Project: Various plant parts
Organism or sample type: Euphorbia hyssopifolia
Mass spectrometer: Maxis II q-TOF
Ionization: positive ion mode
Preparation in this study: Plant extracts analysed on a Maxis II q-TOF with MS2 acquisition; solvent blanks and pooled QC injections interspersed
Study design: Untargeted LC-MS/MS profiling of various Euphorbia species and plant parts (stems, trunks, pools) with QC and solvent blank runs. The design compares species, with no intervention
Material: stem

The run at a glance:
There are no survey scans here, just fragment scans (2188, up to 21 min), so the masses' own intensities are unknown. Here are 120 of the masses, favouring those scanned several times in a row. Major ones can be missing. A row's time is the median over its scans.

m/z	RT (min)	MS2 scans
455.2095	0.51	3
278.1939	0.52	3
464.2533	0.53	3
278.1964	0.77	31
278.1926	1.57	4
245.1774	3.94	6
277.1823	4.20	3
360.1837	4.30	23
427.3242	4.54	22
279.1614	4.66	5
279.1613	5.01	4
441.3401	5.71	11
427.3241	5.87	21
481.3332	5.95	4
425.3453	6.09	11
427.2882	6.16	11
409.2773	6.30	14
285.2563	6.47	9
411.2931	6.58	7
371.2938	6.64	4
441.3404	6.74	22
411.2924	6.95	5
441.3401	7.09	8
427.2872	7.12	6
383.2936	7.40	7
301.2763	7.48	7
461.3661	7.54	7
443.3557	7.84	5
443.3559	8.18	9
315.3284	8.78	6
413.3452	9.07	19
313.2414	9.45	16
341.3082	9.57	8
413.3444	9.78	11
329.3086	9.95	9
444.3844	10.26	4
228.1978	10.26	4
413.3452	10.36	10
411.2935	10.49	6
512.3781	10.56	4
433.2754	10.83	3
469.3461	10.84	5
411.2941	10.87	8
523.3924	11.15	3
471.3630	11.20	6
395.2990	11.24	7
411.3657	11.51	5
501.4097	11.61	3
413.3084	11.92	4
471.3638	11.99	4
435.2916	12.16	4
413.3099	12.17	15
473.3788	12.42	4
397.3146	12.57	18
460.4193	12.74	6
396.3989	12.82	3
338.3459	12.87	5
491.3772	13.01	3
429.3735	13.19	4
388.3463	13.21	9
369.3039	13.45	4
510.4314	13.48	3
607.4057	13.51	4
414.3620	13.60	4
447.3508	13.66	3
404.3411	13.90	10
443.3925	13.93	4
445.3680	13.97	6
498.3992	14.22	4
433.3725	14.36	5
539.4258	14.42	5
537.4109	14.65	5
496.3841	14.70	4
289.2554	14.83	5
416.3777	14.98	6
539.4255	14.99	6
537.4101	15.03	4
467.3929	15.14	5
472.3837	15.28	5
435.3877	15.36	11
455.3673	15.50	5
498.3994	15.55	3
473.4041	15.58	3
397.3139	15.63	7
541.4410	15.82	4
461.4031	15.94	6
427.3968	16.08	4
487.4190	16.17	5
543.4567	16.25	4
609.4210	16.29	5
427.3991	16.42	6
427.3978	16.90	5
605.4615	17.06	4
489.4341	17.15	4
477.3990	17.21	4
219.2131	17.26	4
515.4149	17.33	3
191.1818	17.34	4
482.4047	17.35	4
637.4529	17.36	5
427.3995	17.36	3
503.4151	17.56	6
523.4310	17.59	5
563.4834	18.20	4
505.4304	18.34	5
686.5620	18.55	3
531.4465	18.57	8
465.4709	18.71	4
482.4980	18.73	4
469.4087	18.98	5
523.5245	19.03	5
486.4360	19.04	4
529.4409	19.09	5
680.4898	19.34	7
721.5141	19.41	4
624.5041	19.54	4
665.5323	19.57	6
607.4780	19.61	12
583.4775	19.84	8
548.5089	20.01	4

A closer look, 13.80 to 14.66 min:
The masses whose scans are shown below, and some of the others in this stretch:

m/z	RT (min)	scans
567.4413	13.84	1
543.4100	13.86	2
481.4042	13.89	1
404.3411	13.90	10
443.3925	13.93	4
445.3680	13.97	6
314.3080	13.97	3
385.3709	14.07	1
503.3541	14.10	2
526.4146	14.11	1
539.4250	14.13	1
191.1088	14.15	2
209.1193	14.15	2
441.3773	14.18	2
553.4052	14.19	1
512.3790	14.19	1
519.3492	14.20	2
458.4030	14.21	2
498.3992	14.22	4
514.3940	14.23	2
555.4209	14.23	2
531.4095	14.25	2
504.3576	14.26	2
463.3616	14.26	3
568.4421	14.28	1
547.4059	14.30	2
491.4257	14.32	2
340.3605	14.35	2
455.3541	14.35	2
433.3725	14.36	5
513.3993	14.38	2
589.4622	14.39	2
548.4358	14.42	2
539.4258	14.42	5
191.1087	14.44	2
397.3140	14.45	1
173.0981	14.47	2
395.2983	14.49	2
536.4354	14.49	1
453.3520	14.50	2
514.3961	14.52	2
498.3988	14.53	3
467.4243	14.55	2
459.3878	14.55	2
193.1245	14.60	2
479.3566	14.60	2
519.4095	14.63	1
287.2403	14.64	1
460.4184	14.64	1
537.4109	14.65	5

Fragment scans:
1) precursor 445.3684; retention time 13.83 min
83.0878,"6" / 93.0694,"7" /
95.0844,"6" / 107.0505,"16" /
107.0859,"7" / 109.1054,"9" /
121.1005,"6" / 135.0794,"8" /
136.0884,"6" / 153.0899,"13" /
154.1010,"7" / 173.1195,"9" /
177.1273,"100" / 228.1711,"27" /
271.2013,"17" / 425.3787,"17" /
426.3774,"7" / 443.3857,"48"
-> Ion formula probably C29H49O3+.
Peak formulas, by exact mass:
93.0694 = C7H9+
95.0844 = C7H11+
107.0505 = C7H7O+
107.0859 = C8H11+
135.0794 = C9H11O+
153.0899 = C9H13O2+
177.1273 = C12H17O+

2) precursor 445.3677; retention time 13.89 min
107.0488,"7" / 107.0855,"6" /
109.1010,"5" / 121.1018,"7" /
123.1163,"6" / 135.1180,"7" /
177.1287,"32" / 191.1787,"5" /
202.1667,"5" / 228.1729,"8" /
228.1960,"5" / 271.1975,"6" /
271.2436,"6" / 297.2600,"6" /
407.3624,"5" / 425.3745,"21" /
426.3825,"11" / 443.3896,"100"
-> Ion formula C29H49O3+; adduct and structure open. A better scan would help confirm this. Some main peaks are unassigned, so the spectrum may be mixed.

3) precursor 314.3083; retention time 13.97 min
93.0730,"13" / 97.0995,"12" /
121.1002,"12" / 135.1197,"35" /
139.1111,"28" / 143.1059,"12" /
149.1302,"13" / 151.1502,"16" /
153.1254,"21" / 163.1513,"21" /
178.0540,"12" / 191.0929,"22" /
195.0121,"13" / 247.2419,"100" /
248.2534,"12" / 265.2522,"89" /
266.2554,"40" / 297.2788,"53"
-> Tentatively the lipid FA 18:1 methyl ester (C19H36O2, [M+NH4]+).
Peak formulas, by exact mass:
97.0995 = C7H13+
139.1111 = C9H15O+
143.1059 = C8H15O2+
247.2419 = C18H31+
265.2522 = C18H33O+
297.2788 = C19H37O2+

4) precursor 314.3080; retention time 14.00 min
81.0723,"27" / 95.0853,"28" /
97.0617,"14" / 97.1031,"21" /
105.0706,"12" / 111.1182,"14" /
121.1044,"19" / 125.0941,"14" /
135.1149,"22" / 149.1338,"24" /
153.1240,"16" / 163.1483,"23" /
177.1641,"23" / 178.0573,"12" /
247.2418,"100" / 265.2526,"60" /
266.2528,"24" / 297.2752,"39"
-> Tentatively the lipid FA 18:1 methyl ester (C19H36O2, [M+NH4]+). A better scan would help confirm this.
Peak formulas, by exact mass:
95.0853 = C7H11+
97.1031 = C7H13+
105.0706 = C8H9+
111.1182 = C8H15+
163.1483 = C12H19+
247.2418 = C18H31+
265.2526 = C18H33O+

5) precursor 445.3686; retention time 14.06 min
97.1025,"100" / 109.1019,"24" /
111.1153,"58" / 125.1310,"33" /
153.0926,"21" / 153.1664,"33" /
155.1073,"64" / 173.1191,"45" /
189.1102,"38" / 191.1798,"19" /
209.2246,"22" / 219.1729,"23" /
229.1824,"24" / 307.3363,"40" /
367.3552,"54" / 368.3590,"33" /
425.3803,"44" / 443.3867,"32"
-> Likely formula C29H48O3 ([M+H]+, ion C29H49O3+). Class: Steroids and steroid derivatives. A better scan would help confirm this.
Peak formulas, by exact mass:
97.1025 = C7H13+
109.1019 = C8H13+
111.1153 = C8H15+
125.1310 = C9H17+
153.0926 = C9H13O2+
155.1073 = C9H15O2+
173.1191 = C9H17O3+
191.1798 = C14H23+
209.2246 = C15H29+
219.1729 = C15H23O+
229.1824 = C13H25O3+
307.3363 = C22H43+

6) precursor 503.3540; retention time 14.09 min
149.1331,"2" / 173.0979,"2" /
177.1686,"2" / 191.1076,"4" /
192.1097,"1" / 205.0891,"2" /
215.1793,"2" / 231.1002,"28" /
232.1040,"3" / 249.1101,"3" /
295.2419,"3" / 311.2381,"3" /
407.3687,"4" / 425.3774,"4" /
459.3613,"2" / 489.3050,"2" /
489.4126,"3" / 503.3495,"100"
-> Likely formula C32H48O3 ([M+Na]+, ion C32H48NaO3+). Another ion of the same compound would help confirm this.
Peak formulas, by exact mass:
173.0979 = C12H13O+
191.1076 = C12H15O2+
459.3613 = C31H48NaO+
503.3495 = C32H48NaO3+ precursor

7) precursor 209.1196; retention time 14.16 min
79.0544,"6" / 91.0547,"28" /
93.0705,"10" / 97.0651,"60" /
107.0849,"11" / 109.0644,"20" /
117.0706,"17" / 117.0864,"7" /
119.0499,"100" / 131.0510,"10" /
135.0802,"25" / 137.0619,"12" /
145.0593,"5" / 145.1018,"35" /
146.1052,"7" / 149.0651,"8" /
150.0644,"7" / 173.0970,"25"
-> Ion formula C12H17O3+; adduct and structure open.
Peak formulas, by exact mass:
79.0544 = C6H7+
91.0547 = C7H7+
93.0705 = C7H9+
97.0651 = C6H9O+
107.0849 = C8H11+
109.0644 = C7H9O+
117.0706 = C9H9+
119.0499 = C8H7O+
131.0510 = C9H7O+
135.0802 = C9H11O+
145.1018 = C11H13+
173.0970 = C12H13O+
Possible structures for C12H16O3 [M+H]+ (probability):
CCC(=O)CCC=CC1CC=CC(=O)O1 (in silico) (0.12)
not listed (0.88)

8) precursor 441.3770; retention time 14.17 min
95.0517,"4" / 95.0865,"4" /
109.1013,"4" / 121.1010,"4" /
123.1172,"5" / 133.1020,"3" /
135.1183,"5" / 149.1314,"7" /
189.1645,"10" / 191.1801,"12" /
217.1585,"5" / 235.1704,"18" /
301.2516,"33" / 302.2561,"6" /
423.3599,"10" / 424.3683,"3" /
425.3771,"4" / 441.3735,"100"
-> Likely formula C30H48O2 ([M+H]+, ion C30H49O2+).
Peak formulas, by exact mass:
95.0865 = C7H11+
109.1013 = C8H13+
133.1020 = C10H13+
135.1183 = C10H15+
189.1645 = C14H21+
191.1801 = C14H23+
217.1585 = C15H21O+
235.1704 = C15H23O2+
301.2516 = C21H33O+
423.3599 = C30H47O+
441.3735 = C30H49O2+ precursor

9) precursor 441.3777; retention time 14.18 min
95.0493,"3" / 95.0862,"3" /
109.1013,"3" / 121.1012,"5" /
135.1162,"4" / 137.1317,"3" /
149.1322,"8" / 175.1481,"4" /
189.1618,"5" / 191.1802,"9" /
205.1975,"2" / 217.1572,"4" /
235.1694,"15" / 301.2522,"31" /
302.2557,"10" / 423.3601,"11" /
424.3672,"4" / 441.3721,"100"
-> Likely formula C30H48O2 ([M+H]+, ion C30H49O2+).
Peak formulas, by exact mass:
95.0493 = C6H7O+
95.0862 = C7H11+
109.1013 = C8H13+
135.1162 = C10H15+
137.1317 = C10H17+
175.1481 = C13H19+
189.1618 = C14H21+
191.1802 = C14H23+
205.1975 = C15H25+
217.1572 = C15H21O+
235.1694 = C15H23O2+
301.2522 = C21H33O+
423.3601 = C30H47O+
441.3721 = C30H49O2+ precursor

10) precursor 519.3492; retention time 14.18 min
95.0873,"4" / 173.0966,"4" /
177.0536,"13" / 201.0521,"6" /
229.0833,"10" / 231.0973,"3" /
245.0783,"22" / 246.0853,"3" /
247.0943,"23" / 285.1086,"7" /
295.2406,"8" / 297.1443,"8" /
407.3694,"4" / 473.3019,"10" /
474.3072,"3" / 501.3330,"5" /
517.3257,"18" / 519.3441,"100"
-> Likely formula C32H48O4 ([M+Na]+, ion C32H48NaO4+). Another ion of the same compound would help confirm this.
Peak formulas, by exact mass:
95.0873 = C7H11+
173.0966 = C12H13O+
201.0521 = C10H10NaO3+
231.0973 = C12H16NaO3+
285.1086 = C15H18NaO4+
297.1443 = C17H22NaO3+
473.3019 = C30H42NaO3+
501.3330 = C32H46NaO3+
519.3441 = C32H48NaO4+ precursor

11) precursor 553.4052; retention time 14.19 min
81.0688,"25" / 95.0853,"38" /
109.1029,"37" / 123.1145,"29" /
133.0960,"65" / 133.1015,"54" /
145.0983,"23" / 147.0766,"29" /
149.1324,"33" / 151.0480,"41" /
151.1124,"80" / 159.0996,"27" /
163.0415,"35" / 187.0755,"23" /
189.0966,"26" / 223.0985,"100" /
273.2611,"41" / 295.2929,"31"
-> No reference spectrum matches. No confident formula. By mass alone: 109.1029 C8H13+.

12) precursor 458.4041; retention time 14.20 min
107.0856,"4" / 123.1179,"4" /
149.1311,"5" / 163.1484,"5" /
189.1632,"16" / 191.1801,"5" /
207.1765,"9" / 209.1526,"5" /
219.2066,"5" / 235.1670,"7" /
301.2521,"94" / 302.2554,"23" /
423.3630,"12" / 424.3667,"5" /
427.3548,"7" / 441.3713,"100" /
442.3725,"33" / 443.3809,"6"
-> Likely formula C30H48O2 ([M+NH4]+, ion C30H52NO2+).
Peak formulas, by exact mass:
107.0856 = C8H11+
163.1484 = C12H19+
189.1632 = C14H21+
191.1801 = C14H23+
207.1765 = C14H23O+
209.1526 = C13H21O2+
235.1670 = C15H23O2+
301.2521 = C21H33O+
423.3630 = C30H47O+
427.3548 = C29H47O2+
441.3713 = C30H49O2+

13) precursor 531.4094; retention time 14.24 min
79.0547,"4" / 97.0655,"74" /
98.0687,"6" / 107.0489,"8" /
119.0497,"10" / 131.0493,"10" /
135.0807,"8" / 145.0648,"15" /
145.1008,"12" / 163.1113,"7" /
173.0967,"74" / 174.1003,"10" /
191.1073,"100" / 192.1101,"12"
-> Ion formula probably C32H55N2O4+. Another ion of the same compound would help confirm this.
Peak formulas, by exact mass:
79.0547 = C6H7+
97.0655 = C6H9O+
107.0489 = C7H7O+
119.0497 = C8H7O+
131.0493 = C9H7O+
135.0807 = C9H11O+
145.0648 = C10H9O+
145.1008 = C11H13+
163.1113 = C11H15O+
173.0967 = C12H13O+
191.1073 = C12H15O2+

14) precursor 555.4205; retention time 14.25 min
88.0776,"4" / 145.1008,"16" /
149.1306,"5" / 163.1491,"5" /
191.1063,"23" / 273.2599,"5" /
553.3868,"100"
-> Ion formula probably C34H55N2O4+. Another ion of the same compound would help confirm this. Some main peaks are unassigned, so the spectrum may be mixed.

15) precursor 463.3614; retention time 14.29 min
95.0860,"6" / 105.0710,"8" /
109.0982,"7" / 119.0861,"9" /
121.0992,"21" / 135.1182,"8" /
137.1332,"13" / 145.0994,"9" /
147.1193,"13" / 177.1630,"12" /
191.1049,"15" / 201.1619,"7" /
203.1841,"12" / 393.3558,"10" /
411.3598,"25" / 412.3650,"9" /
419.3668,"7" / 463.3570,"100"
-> Appears at about the same time as scan 12, and the two masses fit one molecule, C30H48O2, as [M+NH4]+ there and [M+Na]+ here. Going by this scan only: Ion formula C32H47O2+; adduct and structure open. A better scan would help confirm this.

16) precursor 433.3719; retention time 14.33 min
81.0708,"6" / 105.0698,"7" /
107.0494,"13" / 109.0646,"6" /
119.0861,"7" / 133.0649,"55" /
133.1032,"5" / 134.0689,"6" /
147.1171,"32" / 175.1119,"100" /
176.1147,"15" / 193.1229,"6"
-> Likely formula C28H48O3 ([M+H]+, ion C28H49O3+). A better scan would help confirm this.
Peak formulas, by exact mass:
81.0708 = C6H9+
105.0698 = C8H9+
107.0494 = C7H7O+
109.0646 = C7H9O+
119.0861 = C9H11+
133.0649 = C9H9O+
175.1119 = C12H15O+
193.1229 = C12H17O2+

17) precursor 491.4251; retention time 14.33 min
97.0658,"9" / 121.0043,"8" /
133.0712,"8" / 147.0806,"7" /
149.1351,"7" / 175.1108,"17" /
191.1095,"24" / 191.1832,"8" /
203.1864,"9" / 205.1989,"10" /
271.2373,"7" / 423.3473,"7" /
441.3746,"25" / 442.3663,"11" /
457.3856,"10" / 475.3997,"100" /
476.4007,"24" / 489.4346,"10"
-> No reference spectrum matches. No confident formula.

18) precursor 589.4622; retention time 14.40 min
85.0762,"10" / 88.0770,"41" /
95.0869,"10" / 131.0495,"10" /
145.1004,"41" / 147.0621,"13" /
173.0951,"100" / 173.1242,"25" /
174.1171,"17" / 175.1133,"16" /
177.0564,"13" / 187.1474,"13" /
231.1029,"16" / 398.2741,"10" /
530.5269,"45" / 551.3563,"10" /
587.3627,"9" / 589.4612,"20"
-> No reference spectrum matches. No confident formula. By mass alone: 95.0869 C7H11+, 88.0770 C4H10NO+, 85.0762 C4H9N2+.

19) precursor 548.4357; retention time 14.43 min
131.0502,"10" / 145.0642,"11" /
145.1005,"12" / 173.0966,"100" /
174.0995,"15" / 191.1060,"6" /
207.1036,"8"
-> Ion formula probably C33H58NO5+.
Peak formulas, by exact mass:
131.0502 = C9H7O+
145.0642 = C10H9O+
145.1005 = C11H13+
173.0966 = C12H13O+
191.1060 = C12H15O2+
207.1036 = C12H15O3+

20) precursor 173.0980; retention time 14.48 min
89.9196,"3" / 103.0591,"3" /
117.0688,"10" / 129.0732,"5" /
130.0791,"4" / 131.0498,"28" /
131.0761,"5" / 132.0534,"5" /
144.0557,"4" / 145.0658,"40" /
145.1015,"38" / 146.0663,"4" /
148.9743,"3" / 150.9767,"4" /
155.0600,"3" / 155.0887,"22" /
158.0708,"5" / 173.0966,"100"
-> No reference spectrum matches. Candidate ion formulas, none certain: C12H13O+, score 0.88. Under C12H13O+: fragments: 145.1015 C11H13+, 145.0658 C10H9O+, 131.0498 C9H7O+, 117.0688 C9H9+. Neutral losses: H2O to 155.0887, C2H4 to 145.0658, C3H6 to 131.0498.

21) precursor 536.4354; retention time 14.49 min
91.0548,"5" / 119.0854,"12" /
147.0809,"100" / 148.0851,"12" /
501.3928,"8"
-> Likely formula C32H54O5 ([M+NH4]+, ion C32H58NO5+).
Peak formulas, by exact mass:
91.0548 = C7H7+
119.0854 = C9H11+
147.0809 = C10H11O+
501.3928 = C32H53O4+

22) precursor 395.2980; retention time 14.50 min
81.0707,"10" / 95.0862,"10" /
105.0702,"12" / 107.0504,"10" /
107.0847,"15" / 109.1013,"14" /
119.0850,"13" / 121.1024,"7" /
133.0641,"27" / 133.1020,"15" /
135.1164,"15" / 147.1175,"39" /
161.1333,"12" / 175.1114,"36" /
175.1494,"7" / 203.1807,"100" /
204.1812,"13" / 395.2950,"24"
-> Ion formula probably C27H39O2+.
Peak formulas, by exact mass:
81.0707 = C6H9+
95.0862 = C7H11+
105.0702 = C8H9+
107.0504 = C7H7O+
107.0847 = C8H11+
109.1013 = C8H13+
119.0850 = C9H11+
133.0641 = C9H9O+
133.1020 = C10H13+
135.1164 = C10H15+
161.1333 = C12H17+
175.1114 = C12H15O+
175.1494 = C13H19+
203.1807 = C15H23+
395.2950 = C27H39O2+ precursor

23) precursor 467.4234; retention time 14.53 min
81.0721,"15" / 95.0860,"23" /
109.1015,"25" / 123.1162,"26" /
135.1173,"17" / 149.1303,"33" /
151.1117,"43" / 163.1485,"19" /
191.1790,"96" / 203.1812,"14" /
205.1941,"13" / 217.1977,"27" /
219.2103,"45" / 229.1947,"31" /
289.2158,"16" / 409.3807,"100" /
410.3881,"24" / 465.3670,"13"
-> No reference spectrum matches. Candidate ion formulas, none certain: C33H55O+, score 0.68. Under C33H55O+: fragment formulas: 409.3807 C30H49+, 229.1947 C17H25+, 219.2103 C16H27+, 217.1977 C16H25+, 205.1941 C15H25+, 203.1812 C15H23+, 191.1790 C14H23+, 163.1485 C12H19+, 151.1117 C10H15O+, 135.1173 C10H15+, 109.1015 C8H13+, 95.0860 C7H11+.

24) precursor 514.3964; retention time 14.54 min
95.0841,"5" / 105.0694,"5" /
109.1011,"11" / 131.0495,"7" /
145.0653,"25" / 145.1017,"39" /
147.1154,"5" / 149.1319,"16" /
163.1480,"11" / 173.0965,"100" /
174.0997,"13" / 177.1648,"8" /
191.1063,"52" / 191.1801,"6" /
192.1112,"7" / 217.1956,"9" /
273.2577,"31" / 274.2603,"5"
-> Likely formula C32H48O4 ([M+NH4]+, ion C32H52NO4+).
Peak formulas, by exact mass:
95.0841 = C7H11+
105.0694 = C8H9+
109.1011 = C8H13+
131.0495 = C9H7O+
145.0653 = C10H9O+
145.1017 = C11H13+
163.1480 = C12H19+
173.0965 = C12H13O+
177.1648 = C13H21+
191.1063 = C12H15O2+
191.1801 = C14H23+
217.1956 = C16H25+
273.2577 = C20H33+

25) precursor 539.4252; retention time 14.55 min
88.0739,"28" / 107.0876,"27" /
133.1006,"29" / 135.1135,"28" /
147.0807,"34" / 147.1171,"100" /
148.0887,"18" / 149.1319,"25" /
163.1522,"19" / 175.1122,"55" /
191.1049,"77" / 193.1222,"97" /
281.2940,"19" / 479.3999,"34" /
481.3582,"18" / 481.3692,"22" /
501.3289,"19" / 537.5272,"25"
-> Ion formula probably C34H55N2O3+. Another ion of the same compound would help confirm this.
Peak formulas, by exact mass:
88.0739 = C4H10NO+
133.1006 = C10H13+
135.1135 = C5H15N2O2+
147.0807 = C10H11O+
175.1122 = C12H15O+
191.1049 = C12H15O2+
193.1222 = C12H17O2+
281.2940 = C18H37N2+
479.3999 = C32H51N2O+
481.3692 = C32H49O3+

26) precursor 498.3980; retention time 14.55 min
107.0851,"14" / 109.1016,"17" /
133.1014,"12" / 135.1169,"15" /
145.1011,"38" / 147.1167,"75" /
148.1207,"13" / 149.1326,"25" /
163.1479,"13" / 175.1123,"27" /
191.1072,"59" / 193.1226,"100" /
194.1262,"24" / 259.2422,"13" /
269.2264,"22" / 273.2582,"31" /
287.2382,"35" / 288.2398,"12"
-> Ion formula probably C32H52NO3+.
Peak formulas, by exact mass:
107.0851 = C8H11+
109.1016 = C8H13+
133.1014 = C10H13+
135.1169 = C10H15+
145.1011 = C11H13+
163.1479 = C12H19+
175.1123 = C12H15O+
191.1072 = C12H15O2+
193.1226 = C12H17O2+
259.2422 = C19H31+
269.2264 = C20H29+
273.2582 = C20H33+
287.2382 = C20H31O+

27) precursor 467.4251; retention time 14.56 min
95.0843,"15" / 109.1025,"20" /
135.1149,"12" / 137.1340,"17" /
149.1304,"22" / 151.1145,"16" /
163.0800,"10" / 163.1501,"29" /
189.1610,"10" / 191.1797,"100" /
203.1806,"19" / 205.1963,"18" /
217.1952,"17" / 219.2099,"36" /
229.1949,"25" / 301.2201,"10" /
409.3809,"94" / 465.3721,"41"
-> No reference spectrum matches. No confident formula. By mass alone: 163.1501 C12H19+, 137.1340 C10H17+, 109.1025 C8H13+.

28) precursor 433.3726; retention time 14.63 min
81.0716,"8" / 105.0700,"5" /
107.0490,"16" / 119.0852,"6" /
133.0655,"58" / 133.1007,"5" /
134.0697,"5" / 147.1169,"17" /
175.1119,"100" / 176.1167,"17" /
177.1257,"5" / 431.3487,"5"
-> Ion formula probably C28H49O3+. A better scan would help confirm this.
Peak formulas, by exact mass:
81.0716 = C6H9+
105.0700 = C8H9+
107.0490 = C7H7O+
119.0852 = C9H11+
133.0655 = C9H9O+
133.1007 = C10H13+
175.1119 = C12H15O+
177.1257 = C12H17O+

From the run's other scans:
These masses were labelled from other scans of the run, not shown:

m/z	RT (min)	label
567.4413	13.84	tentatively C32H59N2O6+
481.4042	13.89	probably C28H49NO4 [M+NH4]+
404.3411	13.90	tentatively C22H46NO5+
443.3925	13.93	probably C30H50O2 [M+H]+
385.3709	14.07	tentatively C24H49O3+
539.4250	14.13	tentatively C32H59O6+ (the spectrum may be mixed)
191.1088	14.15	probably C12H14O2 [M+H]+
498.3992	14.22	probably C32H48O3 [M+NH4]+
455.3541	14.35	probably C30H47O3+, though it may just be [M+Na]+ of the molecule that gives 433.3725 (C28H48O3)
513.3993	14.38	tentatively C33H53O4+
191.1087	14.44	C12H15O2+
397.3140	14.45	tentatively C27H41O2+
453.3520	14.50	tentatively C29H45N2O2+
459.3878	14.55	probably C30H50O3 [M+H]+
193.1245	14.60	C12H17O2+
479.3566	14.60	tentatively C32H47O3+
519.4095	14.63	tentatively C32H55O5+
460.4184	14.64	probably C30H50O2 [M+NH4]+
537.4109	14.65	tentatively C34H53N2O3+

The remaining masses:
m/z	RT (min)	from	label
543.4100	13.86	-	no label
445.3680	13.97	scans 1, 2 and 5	probably C29H48O3 [M+H]+
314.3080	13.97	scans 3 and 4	tentatively FA 18:1 methyl ester, C19H36O2 [M+NH4]+
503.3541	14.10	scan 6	probably C32H48O3 [M+Na]+
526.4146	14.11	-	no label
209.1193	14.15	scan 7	C12H17O3+
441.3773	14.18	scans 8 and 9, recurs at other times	probably C30H48O2 [M+H]+ (perhaps background, or a peak's tail)
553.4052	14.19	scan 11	no label
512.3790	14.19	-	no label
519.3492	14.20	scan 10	probably C32H48O4 [M+Na]+
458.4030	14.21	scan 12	probably C30H48O2 [M+NH4]+
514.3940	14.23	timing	probably [M+NH4]+ of the molecule that gives 519.3492 (C32H48O4)
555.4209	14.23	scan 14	tentatively C34H55N2O4+ (the spectrum may be mixed)
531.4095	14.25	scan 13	tentatively C32H55N2O4+
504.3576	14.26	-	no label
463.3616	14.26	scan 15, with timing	probably C32H47O2+, though it may just be [M+Na]+ of the molecule that gives 458.4030 (C30H48O2)
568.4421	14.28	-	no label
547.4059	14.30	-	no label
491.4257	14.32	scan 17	no label
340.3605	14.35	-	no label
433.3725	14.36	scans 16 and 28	probably C28H48O3 [M+H]+
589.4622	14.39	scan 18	no label
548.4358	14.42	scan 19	tentatively C33H58NO5+
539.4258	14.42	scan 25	tentatively C34H55N2O3+
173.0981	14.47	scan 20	no label
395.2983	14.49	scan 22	tentatively C27H39O2+
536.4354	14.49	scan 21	probably C32H54O5 [M+NH4]+
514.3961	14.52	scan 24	probably C32H48O4 [M+NH4]+
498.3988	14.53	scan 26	tentatively C32H52NO3+
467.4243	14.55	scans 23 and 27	no label
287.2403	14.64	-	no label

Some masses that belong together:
- At 14.20 min, 2 masses probably come from one molecule, C32H48O4: 519.3492 [M+Na]+ and 514.3940 [M+NH4]+.